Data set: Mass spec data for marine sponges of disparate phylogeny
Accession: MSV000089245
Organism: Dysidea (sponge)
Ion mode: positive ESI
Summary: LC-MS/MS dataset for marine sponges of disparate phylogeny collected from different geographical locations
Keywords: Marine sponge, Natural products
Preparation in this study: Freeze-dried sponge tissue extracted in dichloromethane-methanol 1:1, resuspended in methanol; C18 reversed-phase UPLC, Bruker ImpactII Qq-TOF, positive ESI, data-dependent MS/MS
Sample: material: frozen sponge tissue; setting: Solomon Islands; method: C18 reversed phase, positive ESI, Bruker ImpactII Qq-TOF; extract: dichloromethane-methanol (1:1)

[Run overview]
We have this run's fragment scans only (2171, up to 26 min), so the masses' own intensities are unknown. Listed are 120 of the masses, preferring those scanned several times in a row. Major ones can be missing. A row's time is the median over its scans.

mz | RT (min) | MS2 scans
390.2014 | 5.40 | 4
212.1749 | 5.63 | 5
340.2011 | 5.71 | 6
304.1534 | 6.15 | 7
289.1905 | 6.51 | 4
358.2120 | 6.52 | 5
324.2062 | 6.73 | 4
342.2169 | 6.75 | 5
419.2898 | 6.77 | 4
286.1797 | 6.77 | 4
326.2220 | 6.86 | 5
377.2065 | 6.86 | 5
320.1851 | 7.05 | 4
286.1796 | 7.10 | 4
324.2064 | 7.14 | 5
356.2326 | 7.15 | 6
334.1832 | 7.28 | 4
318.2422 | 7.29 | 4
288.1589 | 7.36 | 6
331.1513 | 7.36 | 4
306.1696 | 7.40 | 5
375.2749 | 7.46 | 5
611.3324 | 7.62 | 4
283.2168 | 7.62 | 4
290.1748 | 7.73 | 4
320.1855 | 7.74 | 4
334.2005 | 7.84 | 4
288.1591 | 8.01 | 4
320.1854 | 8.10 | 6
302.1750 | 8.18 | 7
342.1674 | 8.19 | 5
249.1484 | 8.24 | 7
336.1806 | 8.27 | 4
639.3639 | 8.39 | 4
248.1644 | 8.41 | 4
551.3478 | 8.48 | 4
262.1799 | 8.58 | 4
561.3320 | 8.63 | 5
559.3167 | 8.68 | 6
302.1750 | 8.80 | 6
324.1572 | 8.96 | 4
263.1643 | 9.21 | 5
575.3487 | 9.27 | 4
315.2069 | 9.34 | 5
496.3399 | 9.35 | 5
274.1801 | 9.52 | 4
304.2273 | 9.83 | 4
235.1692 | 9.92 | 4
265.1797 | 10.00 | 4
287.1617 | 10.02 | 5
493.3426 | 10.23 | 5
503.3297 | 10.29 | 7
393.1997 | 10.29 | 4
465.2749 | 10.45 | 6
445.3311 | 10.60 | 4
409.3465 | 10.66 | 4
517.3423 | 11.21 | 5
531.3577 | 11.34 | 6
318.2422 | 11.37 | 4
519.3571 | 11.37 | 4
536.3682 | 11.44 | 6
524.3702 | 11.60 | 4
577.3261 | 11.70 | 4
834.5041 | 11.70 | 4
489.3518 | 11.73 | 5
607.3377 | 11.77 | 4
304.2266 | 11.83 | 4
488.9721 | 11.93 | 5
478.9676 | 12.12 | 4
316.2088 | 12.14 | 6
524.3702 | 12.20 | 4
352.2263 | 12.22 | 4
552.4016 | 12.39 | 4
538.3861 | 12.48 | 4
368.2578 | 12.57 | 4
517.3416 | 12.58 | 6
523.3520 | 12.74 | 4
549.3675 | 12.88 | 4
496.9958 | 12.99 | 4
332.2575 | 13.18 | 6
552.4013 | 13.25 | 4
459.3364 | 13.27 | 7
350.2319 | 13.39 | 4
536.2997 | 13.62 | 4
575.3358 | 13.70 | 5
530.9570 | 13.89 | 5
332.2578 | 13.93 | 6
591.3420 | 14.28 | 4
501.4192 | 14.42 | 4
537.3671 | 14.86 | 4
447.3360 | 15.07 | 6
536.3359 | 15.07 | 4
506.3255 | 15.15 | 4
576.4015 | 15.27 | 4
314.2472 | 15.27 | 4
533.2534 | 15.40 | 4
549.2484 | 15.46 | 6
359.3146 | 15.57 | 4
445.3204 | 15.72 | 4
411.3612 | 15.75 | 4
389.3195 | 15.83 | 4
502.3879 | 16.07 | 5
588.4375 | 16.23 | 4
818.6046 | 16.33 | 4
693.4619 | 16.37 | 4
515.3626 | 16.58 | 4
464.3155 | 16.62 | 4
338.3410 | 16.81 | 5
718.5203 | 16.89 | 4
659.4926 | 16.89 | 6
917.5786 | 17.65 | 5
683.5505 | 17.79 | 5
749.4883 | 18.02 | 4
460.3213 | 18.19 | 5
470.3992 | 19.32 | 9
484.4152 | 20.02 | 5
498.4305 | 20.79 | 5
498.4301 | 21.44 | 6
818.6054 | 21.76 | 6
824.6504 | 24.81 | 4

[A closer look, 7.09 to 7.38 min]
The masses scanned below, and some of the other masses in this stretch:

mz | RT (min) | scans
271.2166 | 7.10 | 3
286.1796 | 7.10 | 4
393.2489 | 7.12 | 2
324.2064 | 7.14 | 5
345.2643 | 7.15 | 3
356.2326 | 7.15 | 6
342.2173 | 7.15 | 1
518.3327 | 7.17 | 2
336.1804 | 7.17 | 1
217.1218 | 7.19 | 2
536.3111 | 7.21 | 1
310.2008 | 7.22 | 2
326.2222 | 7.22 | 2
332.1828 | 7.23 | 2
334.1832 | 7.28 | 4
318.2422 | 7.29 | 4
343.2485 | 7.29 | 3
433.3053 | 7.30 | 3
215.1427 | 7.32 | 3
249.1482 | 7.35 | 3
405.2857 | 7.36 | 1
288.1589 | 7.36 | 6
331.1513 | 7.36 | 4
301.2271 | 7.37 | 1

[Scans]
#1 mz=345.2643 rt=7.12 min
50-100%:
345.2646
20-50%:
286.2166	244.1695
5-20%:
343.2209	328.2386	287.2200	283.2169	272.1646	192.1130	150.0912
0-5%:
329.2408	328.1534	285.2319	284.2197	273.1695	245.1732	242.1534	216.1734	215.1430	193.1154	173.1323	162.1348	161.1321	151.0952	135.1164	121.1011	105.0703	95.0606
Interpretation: Likely formula C20H32N4O ([M+H]+, ion C20H33N4O+).
Fragment ions:
- 345.2646 C20H33N4O+ precursor
- 328.2386 C20H30N3O+ (loss of NH3)
- 286.2166 C19H28NO+ (loss of CH5N3)
- 285.2319 C19H29N2+ (loss of CH4N2O)
- 283.2169 C19H27N2+ (loss of CH6N2O)
- 244.1695 C16H22NO+
- 192.1130 C10H14N3O+
- 150.0912 C9H12NO+

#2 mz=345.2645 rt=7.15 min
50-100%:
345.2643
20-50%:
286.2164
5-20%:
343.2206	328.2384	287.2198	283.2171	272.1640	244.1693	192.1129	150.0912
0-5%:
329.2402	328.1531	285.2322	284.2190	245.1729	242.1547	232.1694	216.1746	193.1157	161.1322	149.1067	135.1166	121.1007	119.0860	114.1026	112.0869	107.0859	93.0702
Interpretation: Likely formula C20H32N4O ([M+H]+, ion C20H33N4O+).
Fragment ions:
- 345.2643 C20H33N4O+ precursor
- 328.2384 C20H30N3O+ (loss of NH3)
- 286.2164 C19H28NO+ (loss of CH5N3)
- 285.2322 C19H29N2+ (loss of CH4N2O)
- 283.2171 C19H27N2+ (loss of CH6N2O)
- 244.1693 C16H22NO+
- 192.1129 C10H14N3O+
- 150.0912 C9H12NO+

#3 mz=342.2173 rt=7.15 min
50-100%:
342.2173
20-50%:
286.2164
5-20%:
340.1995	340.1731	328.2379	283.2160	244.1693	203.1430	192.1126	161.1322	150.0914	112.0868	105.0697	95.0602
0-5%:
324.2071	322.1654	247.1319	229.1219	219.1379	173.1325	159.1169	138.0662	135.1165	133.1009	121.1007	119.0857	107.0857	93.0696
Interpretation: The ion is best explained as C20H28N3O2+.
Fragment ions:
- 342.2173 C20H28N3O2+ precursor
- 324.2071 C20H26N3O+ (loss of H2O)
- 286.2164 C19H28NO+ (loss of CN2O)
- 283.2160 C19H27N2+ (loss of CHNO2)
- 244.1693 C16H22NO+ (loss of C4H6N2O)
- 229.1219 C15H17O2+
- 219.1379 C14H19O2+
- 203.1430 C14H19O+
- 192.1126 C10H14N3O+
- 173.1325 C13H17+
- 161.1322 C12H17+
- 159.1169 C12H15+
- 150.0914 C9H12NO+
- 138.0662 C6H8N3O+
- 133.1009 C10H13+
- 119.0857 C9H11+
- 112.0868 C5H10N3+
- 107.0857 C8H11+
- 105.0697 C8H9+
- 95.0602 C5H7N2+
- 93.0696 C7H9+

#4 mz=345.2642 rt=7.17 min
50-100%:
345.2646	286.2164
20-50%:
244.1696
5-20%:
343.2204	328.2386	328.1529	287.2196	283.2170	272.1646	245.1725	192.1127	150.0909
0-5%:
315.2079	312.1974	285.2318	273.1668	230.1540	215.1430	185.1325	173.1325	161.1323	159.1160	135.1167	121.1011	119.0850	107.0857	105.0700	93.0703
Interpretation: Likely formula C20H32N4O ([M+H]+, ion C20H33N4O+).
Fragment ions:
- 345.2646 C20H33N4O+ precursor
- 328.2386 C20H30N3O+ (loss of NH3)
- 286.2164 C19H28NO+ (loss of CH5N3)
- 285.2318 C19H29N2+ (loss of CH4N2O)
- 283.2170 C19H27N2+ (loss of CH6N2O)
- 244.1696 C16H22NO+
- 215.1430 C15H19O+
- 192.1127 C10H14N3O+
- 185.1325 C14H17+
- 173.1325 C13H17+
- 161.1323 C12H17+
- 159.1160 C12H15+
- 150.0909 C9H12NO+
- 119.0850 C9H11+
- 107.0857 C8H11+
- 105.0700 C8H9+
- 93.0703 C7H9+

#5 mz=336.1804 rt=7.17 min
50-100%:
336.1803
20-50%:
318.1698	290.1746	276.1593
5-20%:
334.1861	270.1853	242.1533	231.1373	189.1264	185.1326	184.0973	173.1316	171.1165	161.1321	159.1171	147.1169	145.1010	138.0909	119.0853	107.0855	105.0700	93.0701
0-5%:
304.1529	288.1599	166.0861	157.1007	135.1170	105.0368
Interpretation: Likely formula C18H25NO5 ([M+H]+, ion C18H26NO5+).
Fragment ions:
- 336.1803 C18H26NO5+ precursor
- 318.1698 C18H24NO4+ (loss of H2O)
- 290.1746 C17H24NO3+ (loss of CH2O2)
- 288.1599 C17H22NO3+ (loss of CH4O2)
- 276.1593 C16H22NO3+ (loss of C2H4O2)
- 242.1533 C16H20NO+ (loss of C2H6O4)
- 231.1373 C15H19O2+
- 189.1264 C13H17O+
- 185.1326 C14H17+
- 184.0973 C9H14NO3+
- 173.1316 C13H17+
- 171.1165 C13H15+
- 166.0861 C9H12NO2+
- 161.1321 C12H17+
- 159.1171 C12H15+
- 157.1007 C12H13+
- 147.1169 C11H15+
- 145.1010 C11H13+
- 138.0909 C8H12NO+
- 119.0853 C9H11+
- 107.0855 C8H11+
- 105.0700 C8H9+
- 93.0701 C7H9+

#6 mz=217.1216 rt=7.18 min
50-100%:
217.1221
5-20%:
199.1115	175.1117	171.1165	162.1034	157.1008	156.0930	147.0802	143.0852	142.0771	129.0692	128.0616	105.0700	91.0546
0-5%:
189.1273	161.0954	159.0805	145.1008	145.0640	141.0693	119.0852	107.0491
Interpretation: Composition C14H17O2+; not identified further.
Fragment ions:
- 217.1221 C14H17O2+ precursor
- 199.1115 C14H15O+ (loss of H2O)
- 189.1273 C13H17O+ (loss of CO)
- 175.1117 C12H15O+ (loss of C2H2O)
- 171.1165 C13H15+ (loss of CH2O2)
- 162.1034 C11H14O+•
- 161.0954 C11H13O+ (loss of C3H4O)
- 159.0805 C11H11O+ (loss of C3H6O)
- 157.1008 C12H13+ (loss of C2H4O2)
- 156.0930 C12H12+•
- 147.0802 C10H11O+ (loss of C4H6O)
- 145.1008 C11H13+ (loss of C3H4O2)
- 145.0640 C10H9O+ (loss of C4H8O)
- 143.0852 C11H11+ (loss of C3H6O2)
- 142.0771 C11H10+•
- 141.0693 C11H9+ (loss of C3H8O2)
- 129.0692 C10H9+ (loss of C4H8O2)
- 128.0616 C10H8+•
- 119.0852 C9H11+ (loss of C5H6O2)
- 107.0491 C7H7O+
- 105.0700 C8H9+
- 91.0546 C7H7+

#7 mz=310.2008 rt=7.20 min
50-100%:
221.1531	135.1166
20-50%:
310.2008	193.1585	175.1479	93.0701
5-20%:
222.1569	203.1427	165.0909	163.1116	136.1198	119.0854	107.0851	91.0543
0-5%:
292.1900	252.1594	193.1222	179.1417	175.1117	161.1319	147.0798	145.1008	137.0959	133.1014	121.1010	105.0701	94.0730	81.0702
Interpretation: Composition C17H28NO4+; not identified further.
Fragment ions:
- 310.2008 C17H28NO4+ precursor
- 252.1594 C14H22NO3+ (loss of C3H6O)
- 221.1531 C14H21O2+ (loss of C3H7NO2)
- 203.1427 C14H19O+
- 193.1585 C13H21O+
- 175.1479 C13H19+
- 165.0909 C10H13O2+
- 163.1116 C11H15O+
- 161.1319 C12H17+
- 145.1008 C11H13+
- 119.0854 C9H11+
- 107.0851 C8H11+
- 105.0701 C8H9+
- 93.0701 C7H9+
- 91.0543 C7H7+

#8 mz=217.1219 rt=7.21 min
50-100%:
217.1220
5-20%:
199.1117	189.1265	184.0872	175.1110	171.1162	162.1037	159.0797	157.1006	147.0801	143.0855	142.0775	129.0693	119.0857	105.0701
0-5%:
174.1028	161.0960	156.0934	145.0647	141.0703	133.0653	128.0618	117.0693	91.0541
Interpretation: Composition C14H17O2+; not identified further.
Fragment ions:
- 217.1220 C14H17O2+ precursor
- 199.1117 C14H15O+ (loss of H2O)
- 189.1265 C13H17O+ (loss of CO)
- 184.0872 C13H12O+•
- 175.1110 C12H15O+ (loss of C2H2O)
- 171.1162 C13H15+ (loss of CH2O2)
- 162.1037 C11H14O+•
- 161.0960 C11H13O+ (loss of C3H4O)
- 159.0797 C11H11O+ (loss of C3H6O)
- 157.1006 C12H13+ (loss of C2H4O2)
- 156.0934 C12H12+•
- 147.0801 C10H11O+ (loss of C4H6O)
- 145.0647 C10H9O+ (loss of C4H8O)
- 143.0855 C11H11+ (loss of C3H6O2)
- 142.0775 C11H10+•
- 141.0703 C11H9+ (loss of C3H8O2)
- 133.0653 C9H9O+ (loss of C5H8O)
- 129.0693 C10H9+ (loss of C4H8O2)
- 128.0618 C10H8+•
- 119.0857 C9H11+ (loss of C5H6O2)
- 117.0693 C9H9+
- 105.0701 C8H9+
- 91.0541 C7H7+

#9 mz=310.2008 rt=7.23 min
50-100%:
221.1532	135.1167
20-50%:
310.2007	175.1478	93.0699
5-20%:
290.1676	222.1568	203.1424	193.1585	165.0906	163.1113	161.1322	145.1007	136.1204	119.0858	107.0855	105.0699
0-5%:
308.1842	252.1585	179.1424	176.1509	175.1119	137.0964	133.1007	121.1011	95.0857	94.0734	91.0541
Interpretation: Composition C17H28NO4+; not identified further.
Fragment ions:
- 310.2007 C17H28NO4+ precursor
- 252.1585 C14H22NO3+ (loss of C3H6O)
- 221.1532 C14H21O2+ (loss of C3H7NO2)
- 203.1424 C14H19O+
- 193.1585 C13H21O+
- 179.1424 C12H19O+
- 175.1478 C13H19+
- 165.0906 C10H13O2+
- 163.1113 C11H15O+
- 161.1322 C12H17+
- 145.1007 C11H13+
- 137.0964 C9H13O+
- 119.0858 C9H11+
- 107.0855 C8H11+
- 105.0699 C8H9+
- 93.0699 C7H9+

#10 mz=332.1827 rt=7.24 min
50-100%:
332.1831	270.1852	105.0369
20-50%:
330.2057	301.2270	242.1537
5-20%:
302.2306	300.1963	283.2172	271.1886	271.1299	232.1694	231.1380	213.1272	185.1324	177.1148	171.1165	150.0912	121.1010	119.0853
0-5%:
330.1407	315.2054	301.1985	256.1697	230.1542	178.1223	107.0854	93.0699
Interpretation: Composition C17H27NNaO4+; not identified further. This ion alone may not settle the call.

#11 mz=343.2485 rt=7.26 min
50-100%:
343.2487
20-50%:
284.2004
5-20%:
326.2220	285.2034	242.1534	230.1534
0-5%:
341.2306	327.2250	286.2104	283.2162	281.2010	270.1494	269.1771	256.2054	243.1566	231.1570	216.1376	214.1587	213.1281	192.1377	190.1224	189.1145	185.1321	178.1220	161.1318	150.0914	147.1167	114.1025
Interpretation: Likely formula C20H30N4O ([M+H]+, ion C20H31N4O+).
Fragment ions:
- 343.2487 C20H31N4O+ precursor
- 326.2220 C20H28N3O+ (loss of NH3)
- 284.2004 C19H26NO+ (loss of CH5N3)
- 283.2162 C19H27N2+ (loss of CH4N2O)
- 281.2010 C19H25N2+ (loss of CH6N2O)
- 242.1534 C16H20NO+
- 230.1534 C15H20NO+
- 214.1587 C15H20N+
- 213.1281 C15H17O+
- 185.1321 C14H17+

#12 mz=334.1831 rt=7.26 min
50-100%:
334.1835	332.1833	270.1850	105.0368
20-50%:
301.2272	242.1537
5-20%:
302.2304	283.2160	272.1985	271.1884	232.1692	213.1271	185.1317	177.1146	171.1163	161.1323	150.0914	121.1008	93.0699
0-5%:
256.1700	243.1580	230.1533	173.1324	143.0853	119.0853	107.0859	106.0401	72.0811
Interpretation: Low-mass fragments fit 171.1163 C13H15+, 161.1323 C12H17+, 150.0914 C9H12NO+, 93.0699 C7H9+.

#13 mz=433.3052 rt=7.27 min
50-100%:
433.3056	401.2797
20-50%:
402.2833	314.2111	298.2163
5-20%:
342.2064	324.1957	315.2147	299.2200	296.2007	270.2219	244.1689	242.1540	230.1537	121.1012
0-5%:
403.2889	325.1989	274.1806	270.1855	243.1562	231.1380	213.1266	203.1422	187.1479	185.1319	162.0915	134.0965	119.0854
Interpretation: Neutral losses: CH4O to 401.2797. Formula candidates: C25H41N2O4+, score 0.41.

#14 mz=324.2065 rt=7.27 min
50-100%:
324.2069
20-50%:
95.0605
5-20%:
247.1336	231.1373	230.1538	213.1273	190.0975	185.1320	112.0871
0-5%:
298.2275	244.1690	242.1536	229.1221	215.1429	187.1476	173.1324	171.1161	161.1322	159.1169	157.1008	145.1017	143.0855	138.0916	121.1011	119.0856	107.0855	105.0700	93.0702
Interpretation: Composition C20H26N3O+; not identified further.
Fragment ions:
- 324.2069 C20H26N3O+ precursor
- 244.1690 C16H22NO+ (loss of C4H4N2)
- 242.1536 C16H20NO+ (loss of C4H6N2)
- 231.1373 C13H17N3O+•
- 230.1538 C15H20NO+ (loss of C5H6N2)
- 215.1429 C15H19O+
- 213.1273 C15H17O+
- 190.0975 C10H12N3O+
- 187.1476 C14H19+
- 185.1320 C14H17+
- 173.1324 C13H17+
- 171.1161 C13H15+
- 161.1322 C12H17+
- 159.1169 C12H15+
- 157.1008 C12H13+
- 145.1017 C11H13+
- 143.0855 C11H11+
- 138.0916 C8H12NO+
- 119.0856 C9H11+
- 112.0871 C5H10N3+
- 107.0855 C8H11+
- 105.0700 C8H9+
- 95.0605 C5H7N2+
- 93.0702 C7H9+

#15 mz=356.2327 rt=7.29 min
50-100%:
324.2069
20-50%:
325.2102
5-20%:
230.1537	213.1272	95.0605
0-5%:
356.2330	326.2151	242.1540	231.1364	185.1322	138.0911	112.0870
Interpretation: Likely formula C21H29N3O2 ([M+H]+, ion C21H30N3O2+).
Fragment ions:
- 356.2330 C21H30N3O2+ precursor
- 324.2069 C20H26N3O+ (loss of CH4O)
- 230.1537 C15H20NO+
- 213.1272 C15H17O+
- 95.0605 C5H7N2+

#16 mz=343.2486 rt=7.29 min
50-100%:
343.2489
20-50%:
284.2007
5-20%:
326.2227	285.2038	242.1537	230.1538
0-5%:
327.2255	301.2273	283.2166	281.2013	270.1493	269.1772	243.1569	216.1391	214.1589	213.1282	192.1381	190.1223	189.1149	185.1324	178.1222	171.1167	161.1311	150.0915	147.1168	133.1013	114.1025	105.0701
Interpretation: Likely formula C20H30N4O ([M+H]+, ion C20H31N4O+).
Fragment ions:
- 343.2489 C20H31N4O+ precursor
- 326.2227 C20H28N3O+ (loss of NH3)
- 284.2007 C19H26NO+ (loss of CH5N3)
- 283.2166 C19H27N2+ (loss of CH4N2O)
- 281.2013 C19H25N2+ (loss of CH6N2O)
- 242.1537 C16H20NO+
- 230.1538 C15H20NO+
- 214.1589 C15H20N+
- 213.1282 C15H17O+
- 185.1324 C14H17+
- 114.1025 C5H12N3+

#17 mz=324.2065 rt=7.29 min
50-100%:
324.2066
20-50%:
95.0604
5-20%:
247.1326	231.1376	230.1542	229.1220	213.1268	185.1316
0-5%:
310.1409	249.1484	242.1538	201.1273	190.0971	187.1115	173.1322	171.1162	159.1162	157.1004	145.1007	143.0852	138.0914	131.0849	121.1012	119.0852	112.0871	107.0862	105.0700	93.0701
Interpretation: Composition C20H26N3O+; not identified further.
Fragment ions:
- 324.2066 C20H26N3O+ precursor
- 242.1538 C16H20NO+ (loss of C4H6N2)
- 230.1542 C15H20NO+ (loss of C5H6N2)
- 213.1268 C15H17O+
- 201.1273 C14H17O+
- 190.0971 C10H12N3O+
- 187.1115 C13H15O+
- 185.1316 C14H17+
- 173.1322 C13H17+
- 171.1162 C13H15+
- 159.1162 C12H15+
- 157.1004 C12H13+
- 145.1007 C11H13+
- 143.0852 C11H11+
- 138.0914 C8H12NO+
- 131.0849 C10H11+
- 119.0852 C9H11+
- 112.0871 C5H10N3+
- 107.0862 C8H11+
- 105.0700 C8H9+
- 95.0604 C5H7N2+
- 93.0701 C7H9+

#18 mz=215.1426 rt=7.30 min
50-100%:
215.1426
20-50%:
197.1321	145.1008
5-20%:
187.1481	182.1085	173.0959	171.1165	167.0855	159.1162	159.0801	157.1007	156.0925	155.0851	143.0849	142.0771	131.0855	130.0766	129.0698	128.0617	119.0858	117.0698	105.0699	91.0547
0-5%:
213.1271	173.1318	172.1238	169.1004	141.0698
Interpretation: Composition C15H19O+; not identified further. Likely class: Prenol lipids.
Fragment ions:
- 215.1426 C15H19O+ precursor
- 197.1321 C15H17+ (loss of H2O)
- 187.1481 C14H19+ (loss of CO)
- 182.1085 C14H14+•
- 173.1318 C13H17+ (loss of C2H2O)
- 173.0959 C12H13O+ (loss of C3H6)
- 172.1238 C13H16+•
- 171.1165 C13H15+ (loss of C2H4O)
- 169.1004 C13H13+ (loss of C2H6O)
- 167.0855 C13H11+
- 159.1162 C12H15+ (loss of C3H4O)
- 159.0801 C11H11O+ (loss of C4H8)
- 157.1007 C12H13+ (loss of C3H6O)
- 156.0925 C12H12+•
- 155.0851 C12H11+ (loss of C3H8O)
- 145.1008 C11H13+ (loss of C4H6O)
- 143.0849 C11H11+ (loss of C4H8O)
- 142.0771 C11H10+•
- 141.0698 C11H9+ (loss of C4H10O)
- 131.0855 C10H11+ (loss of C5H8O)
- 129.0698 C10H9+ (loss of C5H10O)
- 128.0617 C10H8+•
- 119.0858 C9H11+ (loss of C6H8O)
- 117.0698 C9H9+ (loss of C6H10O)
- 105.0699 C8H9+
- 91.0547 C7H7+

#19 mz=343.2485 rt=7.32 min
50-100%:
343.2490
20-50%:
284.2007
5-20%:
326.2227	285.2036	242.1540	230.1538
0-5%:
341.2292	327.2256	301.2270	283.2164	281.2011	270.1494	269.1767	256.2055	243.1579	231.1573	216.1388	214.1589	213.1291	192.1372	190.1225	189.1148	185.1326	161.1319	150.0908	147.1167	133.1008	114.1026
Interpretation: Likely formula C20H30N4O ([M+H]+, ion C20H31N4O+).
Fragment ions:
- 343.2490 C20H31N4O+ precursor
- 326.2227 C20H28N3O+ (loss of NH3)
- 284.2007 C19H26NO+ (loss of CH5N3)
- 283.2164 C19H27N2+ (loss of CH4N2O)
- 281.2011 C19H25N2+ (loss of CH6N2O)
- 242.1540 C16H20NO+
- 230.1538 C15H20NO+
- 214.1589 C15H20N+

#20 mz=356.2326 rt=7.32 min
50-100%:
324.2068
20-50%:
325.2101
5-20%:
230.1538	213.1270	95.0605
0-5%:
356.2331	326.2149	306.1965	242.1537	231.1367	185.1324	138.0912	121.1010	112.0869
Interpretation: Likely formula C21H29N3O2 ([M+H]+, ion C21H30N3O2+).
Fragment ions:
- 356.2331 C21H30N3O2+ precursor
- 324.2068 C20H26N3O+ (loss of CH4O)
- 230.1538 C15H20NO+
- 213.1270 C15H17O+
- 95.0605 C5H7N2+

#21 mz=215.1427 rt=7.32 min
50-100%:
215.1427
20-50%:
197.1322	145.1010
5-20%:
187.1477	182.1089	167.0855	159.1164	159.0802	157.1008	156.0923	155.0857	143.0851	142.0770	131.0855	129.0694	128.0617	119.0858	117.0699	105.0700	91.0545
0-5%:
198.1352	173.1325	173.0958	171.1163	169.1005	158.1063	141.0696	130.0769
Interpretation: Composition C15H19O+; not identified further. Likely class: Prenol lipids.
Fragment ions:
- 215.1427 C15H19O+ precursor
- 197.1322 C15H17+ (loss of H2O)
- 187.1477 C14H19+ (loss of CO)
- 182.1089 C14H14+•
- 173.1325 C13H17+ (loss of C2H2O)
- 173.0958 C12H13O+ (loss of C3H6)
- 171.1163 C13H15+ (loss of C2H4O)
- 169.1005 C13H13+ (loss of C2H6O)
- 167.0855 C13H11+
- 159.1164 C12H15+ (loss of C3H4O)
- 159.0802 C11H11O+ (loss of C4H8)
- 157.1008 C12H13+ (loss of C3H6O)
- 156.0923 C12H12+•
- 155.0857 C12H11+ (loss of C3H8O)
- 145.1010 C11H13+ (loss of C4H6O)
- 143.0851 C11H11+ (loss of C4H8O)
- 142.0770 C11H10+•
- 141.0696 C11H9+ (loss of C4H10O)
- 131.0855 C10H11+ (loss of C5H8O)
- 130.0769 C10H10+•
- 129.0694 C10H9+ (loss of C5H10O)
- 128.0617 C10H8+•
- 119.0858 C9H11+ (loss of C6H8O)
- 117.0699 C9H9+ (loss of C6H10O)
- 105.0700 C8H9+
- 91.0545 C7H7+

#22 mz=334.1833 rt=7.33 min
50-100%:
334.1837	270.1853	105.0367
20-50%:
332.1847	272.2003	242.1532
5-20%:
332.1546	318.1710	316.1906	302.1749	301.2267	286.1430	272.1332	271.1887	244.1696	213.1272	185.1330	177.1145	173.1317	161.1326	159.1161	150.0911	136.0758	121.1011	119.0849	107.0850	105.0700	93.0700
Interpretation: Composition C19H28NO2S+; not identified further. This ion alone may not settle the call.
Fragment ions:
- 334.1837 C19H28NO2S+ precursor
- 272.2003 C18H26NO+ (loss of CH2OS)
- 270.1853 C18H24NO+ (loss of CH4OS)
- 244.1696 C16H22NO+ (loss of C3H6OS)
- 242.1532 C16H20NO+ (loss of C3H8OS)
- 213.1272 C15H17O+
- 185.1330 C14H17+
- 173.1317 C13H17+
- 161.1326 C12H17+
- 159.1161 C12H15+
- 150.0911 C9H12NO+
- 136.0758 C8H10NO+
- 119.0849 C9H11+
- 107.0850 C8H11+
- 105.0700 C8H9+
- 105.0367 C4H9OS+
- 93.0700 C7H9+

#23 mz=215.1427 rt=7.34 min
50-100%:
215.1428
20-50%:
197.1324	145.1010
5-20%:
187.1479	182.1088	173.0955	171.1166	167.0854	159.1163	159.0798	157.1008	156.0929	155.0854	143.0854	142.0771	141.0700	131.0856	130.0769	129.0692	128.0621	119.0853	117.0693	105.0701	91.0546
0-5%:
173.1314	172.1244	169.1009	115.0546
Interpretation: Composition C15H19O+; not identified further. Likely class: Prenol lipids.
Fragment ions:
- 215.1428 C15H19O+ precursor
- 197.1324 C15H17+ (loss of H2O)
- 187.1479 C14H19+ (loss of CO)
- 182.1088 C14H14+•
- 173.0955 C12H13O+ (loss of C3H6)
- 172.1244 C13H16+•
- 171.1166 C13H15+ (loss of C2H4O)
- 169.1009 C13H13+ (loss of C2H6O)
- 167.0854 C13H11+
- 159.1163 C12H15+ (loss of C3H4O)
- 159.0798 C11H11O+ (loss of C4H8)
- 157.1008 C12H13+ (loss of C3H6O)
- 156.0929 C12H12+•
- 155.0854 C12H11+ (loss of C3H8O)
- 145.1010 C11H13+ (loss of C4H6O)
- 143.0854 C11H11+ (loss of C4H8O)
- 142.0771 C11H10+•
- 141.0700 C11H9+ (loss of C4H10O)
- 131.0856 C10H11+ (loss of C5H8O)
- 130.0769 C10H10+•
- 129.0692 C10H9+ (loss of C5H10O)
- 128.0621 C10H8+•
- 119.0853 C9H11+ (loss of C6H8O)
- 117.0693 C9H9+ (loss of C6H10O)
- 115.0546 C9H7+
- 105.0701 C8H9+
- 91.0546 C7H7+

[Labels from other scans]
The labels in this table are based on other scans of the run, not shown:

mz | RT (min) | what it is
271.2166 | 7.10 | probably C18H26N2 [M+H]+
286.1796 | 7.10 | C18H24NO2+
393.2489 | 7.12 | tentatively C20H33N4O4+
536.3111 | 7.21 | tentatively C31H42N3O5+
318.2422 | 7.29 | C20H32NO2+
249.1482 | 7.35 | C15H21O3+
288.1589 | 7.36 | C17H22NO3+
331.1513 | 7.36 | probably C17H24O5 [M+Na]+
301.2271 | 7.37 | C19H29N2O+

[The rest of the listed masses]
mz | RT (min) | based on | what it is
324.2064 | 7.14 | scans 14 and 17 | C20H26N3O+
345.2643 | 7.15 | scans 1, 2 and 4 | probably C20H32N4O [M+H]+
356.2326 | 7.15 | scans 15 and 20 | probably C21H29N3O2 [M+H]+
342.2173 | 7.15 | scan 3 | C20H28N3O2+
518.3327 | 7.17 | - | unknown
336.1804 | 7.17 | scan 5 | probably C18H25NO5 [M+H]+
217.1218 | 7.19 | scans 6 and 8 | C14H17O2+
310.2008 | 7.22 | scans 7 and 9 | C17H28NO4+
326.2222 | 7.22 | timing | probably [M+H-NH3]+ of the molecule that gives 343.2485 (C20H30N4O)
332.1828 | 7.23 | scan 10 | probably C17H27NNaO4+
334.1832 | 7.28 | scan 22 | probably C19H28NO2S+
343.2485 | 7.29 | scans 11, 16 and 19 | probably C20H30N4O [M+H]+
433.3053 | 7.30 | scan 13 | unknown
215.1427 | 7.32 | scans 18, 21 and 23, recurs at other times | C15H19O+ (perhaps background, or a peak's tail)
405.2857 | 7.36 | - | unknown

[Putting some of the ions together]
- At 7.29 min, 2 masses probably come from one molecule, C20H30N4O: 343.2485 [M+H]+ and 326.2222 [M+H-NH3]+.